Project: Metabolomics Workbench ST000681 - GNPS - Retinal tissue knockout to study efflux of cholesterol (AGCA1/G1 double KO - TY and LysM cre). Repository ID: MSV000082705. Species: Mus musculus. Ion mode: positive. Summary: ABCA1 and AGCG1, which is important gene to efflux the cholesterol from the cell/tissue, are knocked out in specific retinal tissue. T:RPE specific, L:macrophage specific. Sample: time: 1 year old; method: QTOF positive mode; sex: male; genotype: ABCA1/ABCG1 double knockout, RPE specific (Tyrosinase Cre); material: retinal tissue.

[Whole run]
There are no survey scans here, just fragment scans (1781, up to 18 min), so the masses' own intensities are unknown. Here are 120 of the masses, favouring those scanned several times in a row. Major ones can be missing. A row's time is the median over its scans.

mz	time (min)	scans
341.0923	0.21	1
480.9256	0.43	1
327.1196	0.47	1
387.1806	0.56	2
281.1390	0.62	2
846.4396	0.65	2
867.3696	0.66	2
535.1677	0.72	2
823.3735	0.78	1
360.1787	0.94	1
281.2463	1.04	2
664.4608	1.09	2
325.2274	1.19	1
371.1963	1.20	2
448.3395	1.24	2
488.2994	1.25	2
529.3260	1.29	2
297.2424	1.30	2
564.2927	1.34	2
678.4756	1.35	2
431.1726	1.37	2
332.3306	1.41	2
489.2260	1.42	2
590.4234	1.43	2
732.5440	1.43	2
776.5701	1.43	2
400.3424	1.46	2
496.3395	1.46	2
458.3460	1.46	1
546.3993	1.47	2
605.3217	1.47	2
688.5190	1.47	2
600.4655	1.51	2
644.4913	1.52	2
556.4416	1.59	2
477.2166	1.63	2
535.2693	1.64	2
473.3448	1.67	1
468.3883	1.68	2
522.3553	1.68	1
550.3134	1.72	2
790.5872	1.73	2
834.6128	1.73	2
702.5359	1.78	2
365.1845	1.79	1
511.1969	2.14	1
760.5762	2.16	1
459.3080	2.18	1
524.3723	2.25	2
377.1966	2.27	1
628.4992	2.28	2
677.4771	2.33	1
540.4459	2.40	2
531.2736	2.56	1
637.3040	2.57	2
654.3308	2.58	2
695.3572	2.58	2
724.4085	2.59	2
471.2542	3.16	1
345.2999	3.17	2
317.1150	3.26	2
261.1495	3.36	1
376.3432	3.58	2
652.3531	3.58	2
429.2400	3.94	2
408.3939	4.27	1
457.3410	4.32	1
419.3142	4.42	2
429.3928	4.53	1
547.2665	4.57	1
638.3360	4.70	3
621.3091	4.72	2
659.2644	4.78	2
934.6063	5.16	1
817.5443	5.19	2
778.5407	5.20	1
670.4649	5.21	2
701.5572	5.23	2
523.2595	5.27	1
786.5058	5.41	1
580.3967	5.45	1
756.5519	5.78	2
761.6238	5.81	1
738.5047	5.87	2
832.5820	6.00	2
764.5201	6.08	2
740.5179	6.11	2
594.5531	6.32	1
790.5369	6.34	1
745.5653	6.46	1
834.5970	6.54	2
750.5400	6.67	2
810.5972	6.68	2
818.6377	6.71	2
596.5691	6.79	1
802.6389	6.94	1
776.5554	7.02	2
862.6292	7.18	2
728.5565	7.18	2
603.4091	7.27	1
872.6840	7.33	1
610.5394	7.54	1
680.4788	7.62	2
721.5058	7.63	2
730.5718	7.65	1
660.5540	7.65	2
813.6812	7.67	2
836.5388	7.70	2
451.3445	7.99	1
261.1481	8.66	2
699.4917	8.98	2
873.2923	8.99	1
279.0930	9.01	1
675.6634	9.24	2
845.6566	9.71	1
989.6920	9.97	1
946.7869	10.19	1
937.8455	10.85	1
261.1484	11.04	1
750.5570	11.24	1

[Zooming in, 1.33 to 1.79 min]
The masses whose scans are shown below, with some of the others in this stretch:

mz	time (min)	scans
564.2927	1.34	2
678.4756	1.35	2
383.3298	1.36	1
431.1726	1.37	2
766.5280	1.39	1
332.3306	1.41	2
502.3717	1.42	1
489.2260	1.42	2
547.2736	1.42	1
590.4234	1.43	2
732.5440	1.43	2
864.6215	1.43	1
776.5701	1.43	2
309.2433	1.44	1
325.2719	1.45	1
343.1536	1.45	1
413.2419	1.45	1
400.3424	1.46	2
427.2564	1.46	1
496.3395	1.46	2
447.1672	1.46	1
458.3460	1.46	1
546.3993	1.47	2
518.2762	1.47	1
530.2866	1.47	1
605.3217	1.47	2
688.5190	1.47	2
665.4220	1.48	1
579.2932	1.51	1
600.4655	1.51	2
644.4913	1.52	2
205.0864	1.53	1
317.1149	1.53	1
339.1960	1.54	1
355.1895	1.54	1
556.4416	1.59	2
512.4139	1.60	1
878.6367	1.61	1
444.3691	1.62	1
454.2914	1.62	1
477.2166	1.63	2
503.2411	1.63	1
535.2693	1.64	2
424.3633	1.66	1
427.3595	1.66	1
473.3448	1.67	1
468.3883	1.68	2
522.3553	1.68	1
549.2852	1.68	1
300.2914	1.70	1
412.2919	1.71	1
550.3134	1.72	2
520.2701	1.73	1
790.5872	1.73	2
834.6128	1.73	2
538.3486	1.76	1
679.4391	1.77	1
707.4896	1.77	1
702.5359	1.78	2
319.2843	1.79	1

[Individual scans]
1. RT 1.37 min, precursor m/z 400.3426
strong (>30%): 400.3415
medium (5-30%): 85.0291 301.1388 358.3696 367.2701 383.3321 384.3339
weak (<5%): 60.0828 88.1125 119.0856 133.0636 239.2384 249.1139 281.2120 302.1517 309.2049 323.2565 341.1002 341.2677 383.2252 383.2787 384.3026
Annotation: Composition C23H46NO4+; not identified further. This scan alone may not settle the call.

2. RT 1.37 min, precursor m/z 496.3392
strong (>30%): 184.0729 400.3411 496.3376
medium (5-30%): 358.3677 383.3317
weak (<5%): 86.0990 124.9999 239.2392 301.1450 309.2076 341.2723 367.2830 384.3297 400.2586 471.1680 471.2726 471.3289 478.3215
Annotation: Fragment formulas: 400.3411 C23H46NO4+, 358.3677 C22H48NO2+, 184.0729 C5H15NO4P+. Composition C24H51NO7P+; not identified further. Confidence 1.00.

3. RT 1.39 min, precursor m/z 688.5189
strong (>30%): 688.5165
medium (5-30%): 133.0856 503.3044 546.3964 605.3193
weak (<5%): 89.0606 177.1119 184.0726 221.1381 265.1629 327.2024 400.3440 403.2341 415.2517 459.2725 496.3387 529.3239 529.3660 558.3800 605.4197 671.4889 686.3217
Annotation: Best ion formula, uncertain: C34H74NO12+.

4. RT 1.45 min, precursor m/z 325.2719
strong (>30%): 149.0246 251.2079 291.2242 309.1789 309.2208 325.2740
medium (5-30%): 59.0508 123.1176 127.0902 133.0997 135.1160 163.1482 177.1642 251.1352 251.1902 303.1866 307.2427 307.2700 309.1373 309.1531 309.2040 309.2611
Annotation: Fragments with one fitting formula: 163.1482 C12H19+, 123.1176 C9H15+.

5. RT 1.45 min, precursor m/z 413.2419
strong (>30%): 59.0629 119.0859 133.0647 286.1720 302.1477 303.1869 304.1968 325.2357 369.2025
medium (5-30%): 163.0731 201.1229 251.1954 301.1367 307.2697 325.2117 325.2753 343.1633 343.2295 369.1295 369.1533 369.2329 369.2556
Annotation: Mass differences fit CO2 to 369.2556. Fragments with one fitting formula: 119.0859 C9H11+.

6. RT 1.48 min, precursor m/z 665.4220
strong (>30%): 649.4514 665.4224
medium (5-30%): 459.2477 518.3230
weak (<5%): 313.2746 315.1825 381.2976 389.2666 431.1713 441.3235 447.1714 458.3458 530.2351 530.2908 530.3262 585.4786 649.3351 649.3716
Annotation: Best ion formula, uncertain: C32H66KO11+. Another ion of the same compound would help confirm this.

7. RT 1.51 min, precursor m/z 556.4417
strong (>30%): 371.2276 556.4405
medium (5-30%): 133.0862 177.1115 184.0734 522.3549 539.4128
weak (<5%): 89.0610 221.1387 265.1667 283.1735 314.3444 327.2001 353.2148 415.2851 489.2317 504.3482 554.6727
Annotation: Tentatively Octaethylene glycol monododecyl ether, CCCCCCCCCCCCOCCOCCOCCOCCOCCOCCOCCOCCO or a related isomer (C28H58O9, [M+NH4]+). Confidence 0.68.

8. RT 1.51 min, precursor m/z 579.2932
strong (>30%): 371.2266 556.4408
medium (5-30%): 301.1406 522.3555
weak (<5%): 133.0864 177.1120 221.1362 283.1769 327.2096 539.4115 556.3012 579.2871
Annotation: Best ion formula, uncertain: C32H44NaO8+. Much of the strong signal is not assigned to this ion.

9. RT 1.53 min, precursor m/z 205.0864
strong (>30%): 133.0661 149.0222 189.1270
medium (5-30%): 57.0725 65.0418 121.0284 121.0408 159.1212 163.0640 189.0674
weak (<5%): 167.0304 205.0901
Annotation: Best ion formula, uncertain: C12H13O3+. This scan alone may not settle the call.

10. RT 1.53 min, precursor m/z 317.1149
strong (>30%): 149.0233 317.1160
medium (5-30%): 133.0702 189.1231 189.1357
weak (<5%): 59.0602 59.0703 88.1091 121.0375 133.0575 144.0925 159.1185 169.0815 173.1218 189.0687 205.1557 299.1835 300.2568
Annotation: Best ion formula, uncertain: C16H22KO4+. Another ion of the same compound would help confirm this. Confidence 0.75.

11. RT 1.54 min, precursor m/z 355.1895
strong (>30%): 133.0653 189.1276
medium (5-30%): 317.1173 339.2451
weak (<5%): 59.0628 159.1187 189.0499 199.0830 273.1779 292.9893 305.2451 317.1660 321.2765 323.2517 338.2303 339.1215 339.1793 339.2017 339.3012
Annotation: Best ion formula, uncertain: C22H27O4+. Confidence 0.89.

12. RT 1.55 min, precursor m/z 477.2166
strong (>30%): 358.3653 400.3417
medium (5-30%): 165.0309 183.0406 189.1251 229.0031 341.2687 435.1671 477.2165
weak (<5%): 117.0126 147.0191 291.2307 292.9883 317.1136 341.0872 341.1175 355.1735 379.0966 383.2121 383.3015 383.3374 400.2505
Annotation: Best ion formula, uncertain: C22H39O7P2+. This scan alone may not settle the call. Much of the strong signal is not assigned to this ion.

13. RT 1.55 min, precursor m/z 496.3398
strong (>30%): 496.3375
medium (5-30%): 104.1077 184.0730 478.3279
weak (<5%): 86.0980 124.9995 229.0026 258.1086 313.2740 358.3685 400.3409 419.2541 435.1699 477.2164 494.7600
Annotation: Assigned product ions: 478.3279 C24H49NO6P+, 400.3409 C23H46NO4+, 358.3685 C22H48NO2+, 313.2740 C19H37O3+, 184.0730 C5H15NO4P+, 104.1077 C5H14NO+. [M+H]+ of LPC 16:0, C24H50NO7P (rule-based lipid annotation). The spectrum gives chain length, not branching or attachment site.

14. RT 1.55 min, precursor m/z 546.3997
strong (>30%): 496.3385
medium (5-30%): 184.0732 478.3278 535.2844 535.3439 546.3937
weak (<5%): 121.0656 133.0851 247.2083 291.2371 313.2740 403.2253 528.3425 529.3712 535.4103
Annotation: Likely formula C29H52O8 ([M+NH4]+, ion C29H56NO8+). Confidence 0.93.

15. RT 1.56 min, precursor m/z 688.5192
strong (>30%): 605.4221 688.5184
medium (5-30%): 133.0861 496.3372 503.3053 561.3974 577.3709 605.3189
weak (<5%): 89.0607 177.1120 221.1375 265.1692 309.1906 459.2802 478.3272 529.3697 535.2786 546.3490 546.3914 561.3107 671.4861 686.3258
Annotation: Assigned product ions: 503.3053 C22H47O12+, 133.0861 C6H13O3+. Likely formula C34H70O12 ([M+NH4]+, ion C34H74NO12+).

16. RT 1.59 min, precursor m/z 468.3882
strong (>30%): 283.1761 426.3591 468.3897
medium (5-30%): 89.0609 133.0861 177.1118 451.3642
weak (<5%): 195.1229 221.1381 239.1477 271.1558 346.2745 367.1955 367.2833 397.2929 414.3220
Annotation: Likely formula C24H50O7 ([M+NH4]+, ion C24H54NO7+). Confidence 0.95.
Possible structures for C24H50O7 [M+NH4]+ (probability): Hexaethylene glycol monododecyl ether, CCCCCCCCCCCCOCCOCCOCCOCCOCCOCCO 0.45; CCCCCCCCCCC(C)OCCOCCOCCOCCOCCOCCO (in silico) 0.04; CCCCCCCC(CCCC)OCCOCCOCCOCCOCCOCCO 0.03; other 0.48

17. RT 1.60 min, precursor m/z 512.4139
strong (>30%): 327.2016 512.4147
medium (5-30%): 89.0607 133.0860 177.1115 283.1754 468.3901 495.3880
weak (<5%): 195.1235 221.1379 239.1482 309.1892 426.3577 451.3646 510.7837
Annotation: Likely formula C26H54O8 ([M+NH4]+, ion C26H58NO8+). Confidence 0.95. Likely class: Organooxygen compounds.
Possible structures for C26H54O8 [M+NH4]+ (probability): Dodecylheptaglycol, CCCCCCCCCCCCOCCOCCOCCOCCOCCOCCOCCO 0.18; CCCCCCCCCCC(C)OCCOCCOCCOCCOCCOCCOCCO (in silico) 0.07; CCCCCCCC(CCCC)OCCOCCOCCOCCOCCOCCOCCO 0.06; other 0.69

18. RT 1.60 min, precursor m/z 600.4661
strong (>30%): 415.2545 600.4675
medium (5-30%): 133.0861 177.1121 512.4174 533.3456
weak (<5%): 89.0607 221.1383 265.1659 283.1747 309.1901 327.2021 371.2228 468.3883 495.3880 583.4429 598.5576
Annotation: Fragments: 583.4429 C30H63O10+, 415.2545 C18H39O10+, 327.2021 C14H31O8+, 177.1121 C8H17O4+, 133.0861 C6H13O3+, 89.0607 C4H9O2+. [M+NH4]+ of C30H62O10: Polidocanol, CCCCCCCCCCCCOCCOCCOCCOCCOCCOCCOCCOCCOCCO, or an isomer much like it. Confidence 0.99.
Possible structures for C30H62O10 [M+NH4]+ (probability): Polidocanol, CCCCCCCCCCCCOCCOCCOCCOCCOCCOCCOCCOCCOCCO 0.42; other 0.58

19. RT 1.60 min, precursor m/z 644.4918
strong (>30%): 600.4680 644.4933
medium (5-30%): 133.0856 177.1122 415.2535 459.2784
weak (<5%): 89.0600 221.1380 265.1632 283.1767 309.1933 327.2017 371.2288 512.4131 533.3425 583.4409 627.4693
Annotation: Likely formula C32H66O11 ([M+NH4]+, ion C32H70NO11+).

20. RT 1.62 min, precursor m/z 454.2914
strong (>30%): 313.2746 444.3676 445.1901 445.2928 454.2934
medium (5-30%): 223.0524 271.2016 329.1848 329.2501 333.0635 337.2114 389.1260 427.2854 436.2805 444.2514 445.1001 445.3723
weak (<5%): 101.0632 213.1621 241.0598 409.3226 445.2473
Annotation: lysophosphatidylethanolamine; LPE 16:0; C21H44NO7P; [M+H]+. Branching and the place of the chain on the backbone are not determined.

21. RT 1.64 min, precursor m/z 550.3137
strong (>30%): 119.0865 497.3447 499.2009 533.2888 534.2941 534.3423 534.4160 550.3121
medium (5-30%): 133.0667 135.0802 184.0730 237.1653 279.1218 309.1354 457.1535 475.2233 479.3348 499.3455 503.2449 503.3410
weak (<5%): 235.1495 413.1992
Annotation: Mass differences fit NH3 to 533.2888. Fragments with one fitting formula: 119.0865 C9H11+.

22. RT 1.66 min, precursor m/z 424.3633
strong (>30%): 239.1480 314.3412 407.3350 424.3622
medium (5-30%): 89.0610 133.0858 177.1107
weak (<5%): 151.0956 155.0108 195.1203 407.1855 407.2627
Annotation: Composition C22H50NO6+; not identified further. Confidence 0.99.

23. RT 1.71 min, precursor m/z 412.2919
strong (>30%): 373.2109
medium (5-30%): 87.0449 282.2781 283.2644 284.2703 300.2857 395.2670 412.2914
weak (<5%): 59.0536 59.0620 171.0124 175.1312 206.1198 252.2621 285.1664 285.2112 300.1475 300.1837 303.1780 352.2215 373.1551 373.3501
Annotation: Mass differences fit NH3 to 395.2670. Fragments with one fitting formula: 87.0449 C4H7O2+.

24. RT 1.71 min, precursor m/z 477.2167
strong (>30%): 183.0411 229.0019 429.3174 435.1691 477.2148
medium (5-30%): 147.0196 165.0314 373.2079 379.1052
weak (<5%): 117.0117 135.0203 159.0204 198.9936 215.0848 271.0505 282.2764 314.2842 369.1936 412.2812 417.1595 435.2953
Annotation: Best ion formula, uncertain: C22H39O7P2+. This scan alone may not settle the call. Confidence 0.73.

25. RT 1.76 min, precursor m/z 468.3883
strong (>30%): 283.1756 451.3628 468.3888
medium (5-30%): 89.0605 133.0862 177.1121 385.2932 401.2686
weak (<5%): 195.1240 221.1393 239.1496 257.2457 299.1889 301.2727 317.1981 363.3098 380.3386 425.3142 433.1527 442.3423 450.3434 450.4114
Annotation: Likely formula C24H50O7 ([M+NH4]+, ion C24H54NO7+). Confidence 0.96.
Possible structures for C24H50O7 [M+NH4]+ (probability): Hexaethylene glycol monododecyl ether, CCCCCCCCCCCCOCCOCCOCCOCCOCCOCCO 0.45; CCCCCCCCCCC(C)OCCOCCOCCOCCOCCOCCO (in silico) 0.04; CCCCCCCC(CCCC)OCCOCCOCCOCCOCCOCCO 0.03; other 0.48

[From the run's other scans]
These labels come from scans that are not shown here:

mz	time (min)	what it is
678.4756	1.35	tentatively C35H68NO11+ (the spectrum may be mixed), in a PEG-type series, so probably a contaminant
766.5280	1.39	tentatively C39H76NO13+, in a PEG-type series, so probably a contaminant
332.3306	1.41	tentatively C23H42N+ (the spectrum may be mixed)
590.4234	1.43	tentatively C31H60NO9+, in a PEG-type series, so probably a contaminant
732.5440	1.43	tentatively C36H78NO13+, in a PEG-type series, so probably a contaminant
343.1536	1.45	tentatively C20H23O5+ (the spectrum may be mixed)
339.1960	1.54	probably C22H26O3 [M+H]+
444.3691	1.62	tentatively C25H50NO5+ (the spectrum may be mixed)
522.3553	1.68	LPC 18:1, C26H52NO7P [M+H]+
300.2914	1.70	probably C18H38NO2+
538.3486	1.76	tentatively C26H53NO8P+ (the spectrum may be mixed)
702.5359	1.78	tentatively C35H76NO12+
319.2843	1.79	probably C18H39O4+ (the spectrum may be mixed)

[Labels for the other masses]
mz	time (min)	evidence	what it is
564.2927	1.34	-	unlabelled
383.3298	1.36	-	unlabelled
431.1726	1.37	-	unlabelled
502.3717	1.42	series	probably a PEG-type polymer or detergent, one of a series with steps of C2H4O
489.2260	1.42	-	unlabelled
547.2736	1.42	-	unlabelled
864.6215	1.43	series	probably a PEG-type polymer or detergent, one of a series with steps of C2H4O
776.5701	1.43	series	probably a PEG-type polymer or detergent, one of a series with steps of C2H4O
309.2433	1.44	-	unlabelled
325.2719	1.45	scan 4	unlabelled
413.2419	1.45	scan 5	unlabelled
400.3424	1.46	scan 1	probably C23H46NO4+
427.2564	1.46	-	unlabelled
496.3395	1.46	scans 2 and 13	LPC 16:0, C24H50NO7P [M+H]+
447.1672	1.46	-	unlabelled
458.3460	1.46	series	probably a PEG-type polymer or detergent, one of a series with steps of C2H4O
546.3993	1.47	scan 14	probably C29H52O8 [M+NH4]+, in a PEG-type series, so probably a contaminant
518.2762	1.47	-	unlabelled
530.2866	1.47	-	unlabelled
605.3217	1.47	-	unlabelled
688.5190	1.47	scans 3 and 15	probably C34H70O12 [M+NH4]+, in a PEG-type series, so probably a contaminant
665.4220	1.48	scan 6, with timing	probably [M+K]+ of the molecule that gives 644.4913 (C32H66O11), in a PEG-type series, so probably a contaminant
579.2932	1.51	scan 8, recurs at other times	tentatively C32H44NaO8+ (the spectrum may be mixed) (perhaps background, or a peak's tail)
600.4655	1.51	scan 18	Polidocanol or an isomer, C30H62O10 [M+NH4]+, usually a lab contaminant
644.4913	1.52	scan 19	probably C32H66O11 [M+NH4]+, in a PEG-type series, so probably a contaminant
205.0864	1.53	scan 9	tentatively C12H13O3+
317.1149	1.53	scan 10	tentatively C16H22KO4+
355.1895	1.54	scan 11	tentatively C22H27O4+
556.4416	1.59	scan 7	tentatively Octaethylene glycol monododecyl ether or an isomer, C28H58O9 [M+NH4]+, usually a lab contaminant
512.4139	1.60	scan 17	probably C26H54O8 [M+NH4]+, in a PEG-type series, so probably a contaminant
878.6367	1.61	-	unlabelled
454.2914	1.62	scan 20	LPE 16:0, C21H44NO7P [M+H]+
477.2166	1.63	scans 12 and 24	tentatively C22H39O7P2+ (the spectrum may be mixed)
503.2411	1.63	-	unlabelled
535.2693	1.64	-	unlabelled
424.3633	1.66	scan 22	C22H50NO6+, in a PEG-type series, so probably a contaminant
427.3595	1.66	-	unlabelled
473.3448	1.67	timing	probably [M+Na]+ of the molecule that gives 468.3883 (C24H50O7), in a PEG-type series, so probably a contaminant
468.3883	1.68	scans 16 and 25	probably C24H50O7 [M+NH4]+, in a PEG-type series, so probably a contaminant
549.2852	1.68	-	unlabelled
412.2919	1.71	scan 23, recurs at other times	unlabelled (perhaps background, or a peak's tail)
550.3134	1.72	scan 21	unlabelled
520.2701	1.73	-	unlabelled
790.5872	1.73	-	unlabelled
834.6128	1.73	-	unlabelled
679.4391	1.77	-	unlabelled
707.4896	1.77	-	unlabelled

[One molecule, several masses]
- At 1.52 min, 2 masses probably come from one molecule, C32H66O11, in a PEG-type series, so probably a contaminant: 644.4913 [M+NH4]+ and 665.4220 [M+K]+.
- At 1.68 min, 2 masses probably come from one molecule, C24H50O7, in a PEG-type series, so probably a contaminant: 468.3883 [M+NH4]+ and 473.3448 [M+Na]+.